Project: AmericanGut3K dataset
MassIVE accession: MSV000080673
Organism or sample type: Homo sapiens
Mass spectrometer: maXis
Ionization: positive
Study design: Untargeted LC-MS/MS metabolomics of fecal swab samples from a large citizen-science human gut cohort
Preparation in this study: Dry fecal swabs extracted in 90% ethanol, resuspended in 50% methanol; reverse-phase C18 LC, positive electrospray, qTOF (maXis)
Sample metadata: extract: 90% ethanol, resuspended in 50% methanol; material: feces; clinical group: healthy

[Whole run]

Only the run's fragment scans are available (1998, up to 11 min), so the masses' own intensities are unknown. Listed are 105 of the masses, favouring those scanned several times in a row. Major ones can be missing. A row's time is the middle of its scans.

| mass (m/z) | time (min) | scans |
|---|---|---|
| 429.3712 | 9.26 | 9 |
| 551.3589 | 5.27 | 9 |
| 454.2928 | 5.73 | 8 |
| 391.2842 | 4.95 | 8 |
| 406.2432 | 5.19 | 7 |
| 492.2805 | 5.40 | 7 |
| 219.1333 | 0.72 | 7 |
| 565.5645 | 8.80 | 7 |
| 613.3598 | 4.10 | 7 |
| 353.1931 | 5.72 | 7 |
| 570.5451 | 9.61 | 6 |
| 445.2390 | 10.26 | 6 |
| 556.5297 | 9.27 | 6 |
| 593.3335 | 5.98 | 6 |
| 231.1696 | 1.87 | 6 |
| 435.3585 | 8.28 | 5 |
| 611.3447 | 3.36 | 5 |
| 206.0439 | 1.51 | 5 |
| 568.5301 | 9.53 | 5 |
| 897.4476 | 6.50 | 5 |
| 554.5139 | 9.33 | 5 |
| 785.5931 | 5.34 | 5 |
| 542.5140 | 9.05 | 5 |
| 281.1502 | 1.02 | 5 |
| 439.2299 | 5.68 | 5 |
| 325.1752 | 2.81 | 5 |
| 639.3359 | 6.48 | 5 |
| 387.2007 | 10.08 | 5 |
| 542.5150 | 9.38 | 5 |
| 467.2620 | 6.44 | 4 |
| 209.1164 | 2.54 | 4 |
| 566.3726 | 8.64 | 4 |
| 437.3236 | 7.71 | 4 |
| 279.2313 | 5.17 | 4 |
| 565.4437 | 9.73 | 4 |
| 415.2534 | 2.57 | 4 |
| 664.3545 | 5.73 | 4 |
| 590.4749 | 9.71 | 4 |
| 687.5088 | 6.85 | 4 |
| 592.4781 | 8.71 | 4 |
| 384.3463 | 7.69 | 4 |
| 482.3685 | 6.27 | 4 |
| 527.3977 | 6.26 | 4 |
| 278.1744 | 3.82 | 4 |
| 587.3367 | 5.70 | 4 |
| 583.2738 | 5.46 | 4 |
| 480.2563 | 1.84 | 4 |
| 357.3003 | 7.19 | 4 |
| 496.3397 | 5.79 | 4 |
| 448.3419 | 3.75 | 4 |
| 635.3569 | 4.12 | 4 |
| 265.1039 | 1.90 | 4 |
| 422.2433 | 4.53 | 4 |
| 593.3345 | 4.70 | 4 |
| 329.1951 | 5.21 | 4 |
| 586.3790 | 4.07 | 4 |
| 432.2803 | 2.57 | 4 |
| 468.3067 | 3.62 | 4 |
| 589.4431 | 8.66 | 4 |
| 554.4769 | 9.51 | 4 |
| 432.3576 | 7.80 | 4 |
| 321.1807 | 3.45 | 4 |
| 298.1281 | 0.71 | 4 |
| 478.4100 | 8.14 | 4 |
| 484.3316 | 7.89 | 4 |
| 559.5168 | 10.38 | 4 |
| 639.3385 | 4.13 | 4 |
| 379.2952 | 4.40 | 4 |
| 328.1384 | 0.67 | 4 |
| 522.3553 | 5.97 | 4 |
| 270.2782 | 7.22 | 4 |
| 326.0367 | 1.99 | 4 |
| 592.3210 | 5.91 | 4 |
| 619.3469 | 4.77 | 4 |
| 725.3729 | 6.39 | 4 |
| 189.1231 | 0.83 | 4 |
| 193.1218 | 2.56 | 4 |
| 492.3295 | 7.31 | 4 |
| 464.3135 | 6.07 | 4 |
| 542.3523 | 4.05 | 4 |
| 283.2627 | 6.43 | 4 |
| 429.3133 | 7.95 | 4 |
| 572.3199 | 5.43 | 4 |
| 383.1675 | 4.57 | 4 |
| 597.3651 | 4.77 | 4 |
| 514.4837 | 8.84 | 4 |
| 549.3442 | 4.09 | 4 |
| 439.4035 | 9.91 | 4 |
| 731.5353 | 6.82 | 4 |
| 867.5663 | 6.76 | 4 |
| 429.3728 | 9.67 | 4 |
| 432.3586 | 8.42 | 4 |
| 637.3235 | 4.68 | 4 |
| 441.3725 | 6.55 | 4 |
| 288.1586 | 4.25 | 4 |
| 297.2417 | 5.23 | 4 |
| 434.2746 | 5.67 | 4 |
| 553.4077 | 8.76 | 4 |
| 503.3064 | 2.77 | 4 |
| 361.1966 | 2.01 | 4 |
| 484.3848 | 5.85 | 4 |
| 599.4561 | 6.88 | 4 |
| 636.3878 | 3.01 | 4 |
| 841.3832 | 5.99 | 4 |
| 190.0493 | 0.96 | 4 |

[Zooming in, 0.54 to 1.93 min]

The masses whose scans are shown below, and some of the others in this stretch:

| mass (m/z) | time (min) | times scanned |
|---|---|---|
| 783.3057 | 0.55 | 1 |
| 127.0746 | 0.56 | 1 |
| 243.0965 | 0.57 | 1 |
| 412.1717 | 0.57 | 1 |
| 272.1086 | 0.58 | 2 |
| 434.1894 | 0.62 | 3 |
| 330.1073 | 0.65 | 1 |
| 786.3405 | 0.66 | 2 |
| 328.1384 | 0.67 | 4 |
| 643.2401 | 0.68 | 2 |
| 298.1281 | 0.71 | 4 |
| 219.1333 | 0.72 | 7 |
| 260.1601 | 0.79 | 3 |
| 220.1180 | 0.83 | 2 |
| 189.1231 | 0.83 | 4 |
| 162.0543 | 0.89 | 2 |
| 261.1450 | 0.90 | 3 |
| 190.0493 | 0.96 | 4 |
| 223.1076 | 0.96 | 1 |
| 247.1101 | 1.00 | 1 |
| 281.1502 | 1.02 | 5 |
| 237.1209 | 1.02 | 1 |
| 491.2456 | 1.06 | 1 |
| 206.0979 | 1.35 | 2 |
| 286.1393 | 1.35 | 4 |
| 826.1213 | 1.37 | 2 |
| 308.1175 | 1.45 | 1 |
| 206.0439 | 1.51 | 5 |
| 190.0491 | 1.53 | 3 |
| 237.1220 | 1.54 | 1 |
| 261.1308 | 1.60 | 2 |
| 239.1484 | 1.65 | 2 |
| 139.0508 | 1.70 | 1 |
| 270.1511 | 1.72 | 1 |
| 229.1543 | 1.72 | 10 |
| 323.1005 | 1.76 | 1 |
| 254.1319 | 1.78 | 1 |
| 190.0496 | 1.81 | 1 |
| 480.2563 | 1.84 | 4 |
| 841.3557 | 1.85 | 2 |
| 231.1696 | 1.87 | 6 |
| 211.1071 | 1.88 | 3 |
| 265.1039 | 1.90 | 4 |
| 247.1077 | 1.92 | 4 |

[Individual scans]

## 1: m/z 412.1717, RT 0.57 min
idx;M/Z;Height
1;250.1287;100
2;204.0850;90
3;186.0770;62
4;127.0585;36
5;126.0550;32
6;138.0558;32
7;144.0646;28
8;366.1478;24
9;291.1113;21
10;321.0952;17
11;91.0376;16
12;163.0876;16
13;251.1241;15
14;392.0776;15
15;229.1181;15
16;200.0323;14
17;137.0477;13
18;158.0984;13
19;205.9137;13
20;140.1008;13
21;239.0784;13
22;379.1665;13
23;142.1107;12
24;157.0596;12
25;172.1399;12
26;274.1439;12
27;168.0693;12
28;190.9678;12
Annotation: C18H26N3O8+; most likely C18H25N3O8 as [M+H]+. No structure assigned. This scan alone may not settle the call.

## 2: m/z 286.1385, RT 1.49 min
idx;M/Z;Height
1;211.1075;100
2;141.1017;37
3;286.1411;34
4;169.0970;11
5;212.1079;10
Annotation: Best ion formula, uncertain: C12H20N3O5+. This scan alone may not settle the call.

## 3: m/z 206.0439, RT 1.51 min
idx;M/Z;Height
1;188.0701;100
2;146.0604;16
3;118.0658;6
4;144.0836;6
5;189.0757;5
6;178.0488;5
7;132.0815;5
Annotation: Best ion formula, uncertain: C10H8NO4+. This spectrum alone may not be enough to confirm it. Much of the strong signal is not assigned to this ion.

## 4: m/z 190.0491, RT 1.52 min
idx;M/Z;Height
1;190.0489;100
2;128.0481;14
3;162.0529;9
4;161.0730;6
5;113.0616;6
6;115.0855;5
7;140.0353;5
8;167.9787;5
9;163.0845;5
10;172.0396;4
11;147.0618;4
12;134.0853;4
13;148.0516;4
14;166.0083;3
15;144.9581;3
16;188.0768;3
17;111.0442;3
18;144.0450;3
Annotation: Losses from the precursor: CO to 162.0529. C10H8NO3+; most likely C10H7NO3 as [M+H]+. No structure assigned.

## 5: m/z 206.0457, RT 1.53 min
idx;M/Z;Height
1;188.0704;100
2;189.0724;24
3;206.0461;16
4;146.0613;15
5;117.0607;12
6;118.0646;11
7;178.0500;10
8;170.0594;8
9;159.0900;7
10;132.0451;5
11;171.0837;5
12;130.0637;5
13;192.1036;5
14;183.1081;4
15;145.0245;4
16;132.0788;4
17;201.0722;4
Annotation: Losses from the precursor: CO to 178.0500. Best ion formula, uncertain: C10H8NO4+. This spectrum alone may not be enough to confirm it. Much of the strong signal is not assigned to this ion.

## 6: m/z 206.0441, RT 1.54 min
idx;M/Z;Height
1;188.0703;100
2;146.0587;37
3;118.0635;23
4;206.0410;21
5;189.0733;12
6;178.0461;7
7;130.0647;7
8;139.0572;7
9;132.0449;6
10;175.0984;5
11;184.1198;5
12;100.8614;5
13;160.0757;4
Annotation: Best ion formula, uncertain: C10H8NO4+. This spectrum alone may not be enough to confirm it. Much of the strong signal is not assigned to this ion.

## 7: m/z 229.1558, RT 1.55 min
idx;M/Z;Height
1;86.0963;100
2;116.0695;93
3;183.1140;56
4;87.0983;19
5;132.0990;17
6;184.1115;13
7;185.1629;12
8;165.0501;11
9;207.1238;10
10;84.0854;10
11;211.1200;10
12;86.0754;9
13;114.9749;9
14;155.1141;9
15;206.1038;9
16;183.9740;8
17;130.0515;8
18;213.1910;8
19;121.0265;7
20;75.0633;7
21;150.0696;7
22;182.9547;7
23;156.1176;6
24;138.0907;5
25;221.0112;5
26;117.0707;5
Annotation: Losses from the precursor: C2H6O to 183.1140. Fragments with one fitting formula: 86.0963 C5H12N+. Possible markers: 86.0963 (leucine or isoleucine immonium). No confident formula. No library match.

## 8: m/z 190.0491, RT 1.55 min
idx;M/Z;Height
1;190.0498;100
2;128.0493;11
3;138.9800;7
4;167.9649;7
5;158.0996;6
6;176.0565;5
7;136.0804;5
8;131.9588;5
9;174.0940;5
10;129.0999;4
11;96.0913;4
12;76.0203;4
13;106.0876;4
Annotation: The ion is C10H8NO3+. This scan alone may not settle the call.

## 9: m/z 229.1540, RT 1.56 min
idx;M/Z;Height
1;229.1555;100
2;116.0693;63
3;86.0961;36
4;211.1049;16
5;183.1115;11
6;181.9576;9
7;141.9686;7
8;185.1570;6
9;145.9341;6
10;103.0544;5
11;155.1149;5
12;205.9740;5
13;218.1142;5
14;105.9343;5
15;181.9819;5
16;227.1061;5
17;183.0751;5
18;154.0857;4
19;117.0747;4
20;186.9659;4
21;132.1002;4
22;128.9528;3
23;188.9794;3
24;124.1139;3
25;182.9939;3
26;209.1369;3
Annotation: Losses from the precursor: C2H6O to 183.1115. Fragments with one fitting formula: 116.0693 C5H10NO2+, 86.0961 C5H12N+. Possible markers: 86.0961 (leucine or isoleucine immonium). Formula candidates: C11H21N2O3+ 0.22. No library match.

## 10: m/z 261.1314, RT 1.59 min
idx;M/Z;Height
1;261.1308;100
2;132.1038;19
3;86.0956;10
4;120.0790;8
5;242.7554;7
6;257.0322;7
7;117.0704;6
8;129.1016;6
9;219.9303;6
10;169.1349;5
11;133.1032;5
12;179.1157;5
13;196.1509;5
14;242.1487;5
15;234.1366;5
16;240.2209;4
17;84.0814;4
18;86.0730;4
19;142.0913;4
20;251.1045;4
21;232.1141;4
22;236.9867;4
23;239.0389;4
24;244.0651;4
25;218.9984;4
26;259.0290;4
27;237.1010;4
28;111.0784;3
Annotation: Fragments with one fitting formula: 86.0956 C5H12N+, 84.0814 C5H10N+. Possible markers: 86.0956 (leucine or isoleucine immonium), 84.0814 (lysine or pipecolate immonium). No confident formula. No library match.

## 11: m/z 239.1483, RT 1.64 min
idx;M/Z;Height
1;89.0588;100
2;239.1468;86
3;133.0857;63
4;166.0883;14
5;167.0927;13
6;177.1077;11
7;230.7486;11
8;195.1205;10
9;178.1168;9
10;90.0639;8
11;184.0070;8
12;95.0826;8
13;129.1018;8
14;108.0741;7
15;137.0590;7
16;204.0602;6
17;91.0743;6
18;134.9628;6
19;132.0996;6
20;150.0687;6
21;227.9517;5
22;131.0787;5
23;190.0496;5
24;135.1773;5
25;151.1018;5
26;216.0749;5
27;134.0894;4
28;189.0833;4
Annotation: Tentatively pentaethylene glycol, OCCOCCOCCOCCOCCO or a related isomer (C10H22O6, [M+H]+).
Candidates for C10H22O6 [M+H]+, with the chance of each: 43% pentaethylene glycol, OCCOCCOCCOCCOCCO | 57% something else

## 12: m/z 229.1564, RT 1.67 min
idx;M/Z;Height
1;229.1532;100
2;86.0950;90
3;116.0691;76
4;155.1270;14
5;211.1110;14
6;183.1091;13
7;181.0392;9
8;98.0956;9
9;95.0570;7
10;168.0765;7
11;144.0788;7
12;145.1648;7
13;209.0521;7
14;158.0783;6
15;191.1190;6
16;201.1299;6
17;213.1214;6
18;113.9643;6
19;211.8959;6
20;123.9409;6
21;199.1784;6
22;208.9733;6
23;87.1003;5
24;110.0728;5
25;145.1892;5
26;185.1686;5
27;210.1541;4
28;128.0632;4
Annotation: No confident formula. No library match.

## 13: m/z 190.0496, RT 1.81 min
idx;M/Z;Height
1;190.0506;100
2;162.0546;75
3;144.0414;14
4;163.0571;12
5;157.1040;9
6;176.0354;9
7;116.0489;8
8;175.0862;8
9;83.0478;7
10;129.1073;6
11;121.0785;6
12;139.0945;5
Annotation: Losses from the precursor: CO to 162.0546, C2H2O3 to 116.0489. Formula candidates: C10H8NO3+ 0.89. The first would be C10H7NO3 as [M+H]+. Under C10H8NO3+: assigned product ions: 162.0546 C9H8NO2+, 116.0489 C8H6N+. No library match.

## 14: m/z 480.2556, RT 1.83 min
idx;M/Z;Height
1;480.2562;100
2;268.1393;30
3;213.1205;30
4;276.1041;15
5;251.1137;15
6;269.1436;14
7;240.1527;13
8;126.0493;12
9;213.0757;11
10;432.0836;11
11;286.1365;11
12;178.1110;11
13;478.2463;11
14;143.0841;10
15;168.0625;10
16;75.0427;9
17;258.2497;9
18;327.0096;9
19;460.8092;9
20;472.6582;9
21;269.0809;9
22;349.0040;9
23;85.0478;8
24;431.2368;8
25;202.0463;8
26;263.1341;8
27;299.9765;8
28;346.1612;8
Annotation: Fragments with one fitting formula: 143.0841 C11H11+, 75.0427 C3H7O2+. No confident formula. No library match.

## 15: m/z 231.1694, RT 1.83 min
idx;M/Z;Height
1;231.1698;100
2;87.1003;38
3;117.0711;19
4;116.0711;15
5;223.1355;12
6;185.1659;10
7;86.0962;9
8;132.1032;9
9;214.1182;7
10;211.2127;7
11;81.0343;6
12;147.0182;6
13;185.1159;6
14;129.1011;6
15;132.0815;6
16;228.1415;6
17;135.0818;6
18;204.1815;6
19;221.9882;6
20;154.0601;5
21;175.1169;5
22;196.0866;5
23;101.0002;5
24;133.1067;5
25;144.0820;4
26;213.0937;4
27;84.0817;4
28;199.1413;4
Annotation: Losses from the precursor: CH4O to 199.1413. The ion is C11H23N2O3+. This scan alone may not settle the call.

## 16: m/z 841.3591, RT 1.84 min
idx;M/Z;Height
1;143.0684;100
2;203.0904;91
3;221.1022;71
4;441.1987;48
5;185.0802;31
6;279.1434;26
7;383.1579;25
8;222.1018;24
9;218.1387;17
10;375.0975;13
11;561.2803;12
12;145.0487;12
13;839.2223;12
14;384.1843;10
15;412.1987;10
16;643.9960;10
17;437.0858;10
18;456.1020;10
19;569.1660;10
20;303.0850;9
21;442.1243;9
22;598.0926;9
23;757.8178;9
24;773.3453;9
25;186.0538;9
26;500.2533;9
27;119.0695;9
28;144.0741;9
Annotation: C33H61O24+; most likely C33H60O24 as [M+H]+. No structure assigned. This scan alone may not settle the call.

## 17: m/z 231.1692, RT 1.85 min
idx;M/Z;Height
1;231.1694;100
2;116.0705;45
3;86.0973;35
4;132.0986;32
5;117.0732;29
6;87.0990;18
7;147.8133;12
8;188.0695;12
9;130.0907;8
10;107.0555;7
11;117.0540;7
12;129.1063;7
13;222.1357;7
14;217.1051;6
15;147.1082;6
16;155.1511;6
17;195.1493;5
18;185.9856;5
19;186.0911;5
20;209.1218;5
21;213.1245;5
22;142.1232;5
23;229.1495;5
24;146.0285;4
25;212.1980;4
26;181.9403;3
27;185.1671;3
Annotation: Fragment formulas: 195.1493 C11H19N2O+, 117.0540 C5H9O3+, 116.0705 C5H10NO2+. C11H23N2O3+; most likely C11H22N2O3 as [M+H]+. No structure assigned.

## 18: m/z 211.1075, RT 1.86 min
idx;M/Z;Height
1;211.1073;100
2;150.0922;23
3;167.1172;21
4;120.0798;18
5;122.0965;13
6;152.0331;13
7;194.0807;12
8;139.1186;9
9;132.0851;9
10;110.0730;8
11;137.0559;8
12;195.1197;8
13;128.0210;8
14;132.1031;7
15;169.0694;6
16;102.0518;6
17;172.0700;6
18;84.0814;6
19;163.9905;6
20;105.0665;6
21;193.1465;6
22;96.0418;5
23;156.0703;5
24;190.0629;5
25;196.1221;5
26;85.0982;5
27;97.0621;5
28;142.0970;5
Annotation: Losses from the precursor: NH3 to 194.0807, CO2 to 167.1172, C3H9N to 152.0331. Fragments: 167.1172 C9H15N2O+, 122.0965 C8H12N+, 120.0798 C8H10N+. The ion is C10H15N2O3+.

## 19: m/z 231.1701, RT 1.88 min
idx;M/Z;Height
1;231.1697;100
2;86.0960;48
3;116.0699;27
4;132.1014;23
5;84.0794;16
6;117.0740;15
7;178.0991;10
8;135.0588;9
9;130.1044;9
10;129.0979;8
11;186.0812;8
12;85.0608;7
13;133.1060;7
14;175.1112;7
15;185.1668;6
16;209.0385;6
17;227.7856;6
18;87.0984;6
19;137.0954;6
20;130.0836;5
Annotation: C11H23N2O3+; most likely C11H22N2O3 as [M+H]+. No structure assigned. This scan alone may not settle the call.

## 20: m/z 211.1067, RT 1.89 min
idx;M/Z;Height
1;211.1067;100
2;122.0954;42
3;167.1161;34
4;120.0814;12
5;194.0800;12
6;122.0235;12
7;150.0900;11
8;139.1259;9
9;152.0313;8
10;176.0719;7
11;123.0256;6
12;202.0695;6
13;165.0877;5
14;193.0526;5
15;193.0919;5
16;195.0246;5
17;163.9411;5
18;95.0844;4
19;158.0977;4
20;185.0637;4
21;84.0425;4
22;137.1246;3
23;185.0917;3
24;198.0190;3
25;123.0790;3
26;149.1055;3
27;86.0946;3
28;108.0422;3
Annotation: Losses from the precursor: NH3 to 194.0800, CO2 to 167.1161. The ion is C10H15N2O3+. This scan alone may not settle the call.

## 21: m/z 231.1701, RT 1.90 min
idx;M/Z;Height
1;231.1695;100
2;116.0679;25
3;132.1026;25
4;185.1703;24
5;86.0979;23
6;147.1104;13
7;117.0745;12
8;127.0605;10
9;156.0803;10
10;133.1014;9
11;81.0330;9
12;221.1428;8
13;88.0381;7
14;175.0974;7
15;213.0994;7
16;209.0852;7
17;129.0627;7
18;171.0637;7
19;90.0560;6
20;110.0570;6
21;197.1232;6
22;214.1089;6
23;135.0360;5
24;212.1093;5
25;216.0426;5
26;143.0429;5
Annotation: The ion is C11H23N2O3+. This scan alone may not settle the call.

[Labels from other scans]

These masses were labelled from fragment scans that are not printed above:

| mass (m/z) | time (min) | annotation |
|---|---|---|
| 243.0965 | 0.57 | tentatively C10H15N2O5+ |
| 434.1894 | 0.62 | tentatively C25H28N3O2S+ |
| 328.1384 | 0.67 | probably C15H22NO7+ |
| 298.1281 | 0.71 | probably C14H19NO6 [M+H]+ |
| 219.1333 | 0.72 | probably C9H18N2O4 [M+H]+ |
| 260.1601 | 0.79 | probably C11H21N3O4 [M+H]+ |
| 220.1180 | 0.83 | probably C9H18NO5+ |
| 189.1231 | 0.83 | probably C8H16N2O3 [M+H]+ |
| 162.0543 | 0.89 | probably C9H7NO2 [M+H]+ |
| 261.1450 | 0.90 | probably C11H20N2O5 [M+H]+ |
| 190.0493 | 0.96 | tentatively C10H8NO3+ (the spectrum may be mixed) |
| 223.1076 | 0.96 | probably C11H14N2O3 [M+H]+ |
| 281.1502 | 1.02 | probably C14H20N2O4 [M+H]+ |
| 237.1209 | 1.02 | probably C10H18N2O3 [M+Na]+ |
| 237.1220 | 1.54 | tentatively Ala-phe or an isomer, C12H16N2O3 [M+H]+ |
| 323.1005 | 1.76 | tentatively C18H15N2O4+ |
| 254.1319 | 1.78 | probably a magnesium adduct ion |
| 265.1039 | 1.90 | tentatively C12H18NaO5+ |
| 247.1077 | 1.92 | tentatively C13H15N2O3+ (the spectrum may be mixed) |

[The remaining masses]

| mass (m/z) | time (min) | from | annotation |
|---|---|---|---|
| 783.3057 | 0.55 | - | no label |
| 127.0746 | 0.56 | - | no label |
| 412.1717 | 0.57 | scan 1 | probably C18H25N3O8 [M+H]+ |
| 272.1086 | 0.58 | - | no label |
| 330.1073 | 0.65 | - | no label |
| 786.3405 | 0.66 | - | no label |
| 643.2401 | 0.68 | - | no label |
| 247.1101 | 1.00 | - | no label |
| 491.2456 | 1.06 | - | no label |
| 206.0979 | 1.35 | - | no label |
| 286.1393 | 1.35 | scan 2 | tentatively C12H20N3O5+ |
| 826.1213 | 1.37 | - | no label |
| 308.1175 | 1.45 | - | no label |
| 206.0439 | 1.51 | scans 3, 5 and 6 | tentatively C10H8NO4+ (the spectrum may be mixed) |
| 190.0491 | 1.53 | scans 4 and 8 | probably C10H7NO3 [M+H]+ |
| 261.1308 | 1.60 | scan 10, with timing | probably [M+Na]+ of the molecule that gives 239.1484 (tentatively pentaethylene glycol or an isomer), usually a lab contaminant |
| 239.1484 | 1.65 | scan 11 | tentatively pentaethylene glycol or an isomer, C10H22O6 [M+H]+, usually a lab contaminant |
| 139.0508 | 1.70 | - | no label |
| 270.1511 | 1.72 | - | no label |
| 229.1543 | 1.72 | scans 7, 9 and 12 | no label |
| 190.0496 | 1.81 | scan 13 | no label |
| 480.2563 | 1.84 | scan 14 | no label |
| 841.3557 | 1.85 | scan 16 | probably C33H60O24 [M+H]+ |
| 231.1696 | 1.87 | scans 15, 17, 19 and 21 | probably C11H22N2O3 [M+H]+ |
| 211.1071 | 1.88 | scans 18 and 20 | probably C10H15N2O3+ |

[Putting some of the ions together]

- At 1.65 min, 2 masses probably come from one molecule, tentatively pentaethylene glycol or an isomer (C10H22O6), usually a lab contaminant: 239.1484 [M+H]+ and 261.1308 [M+Na]+.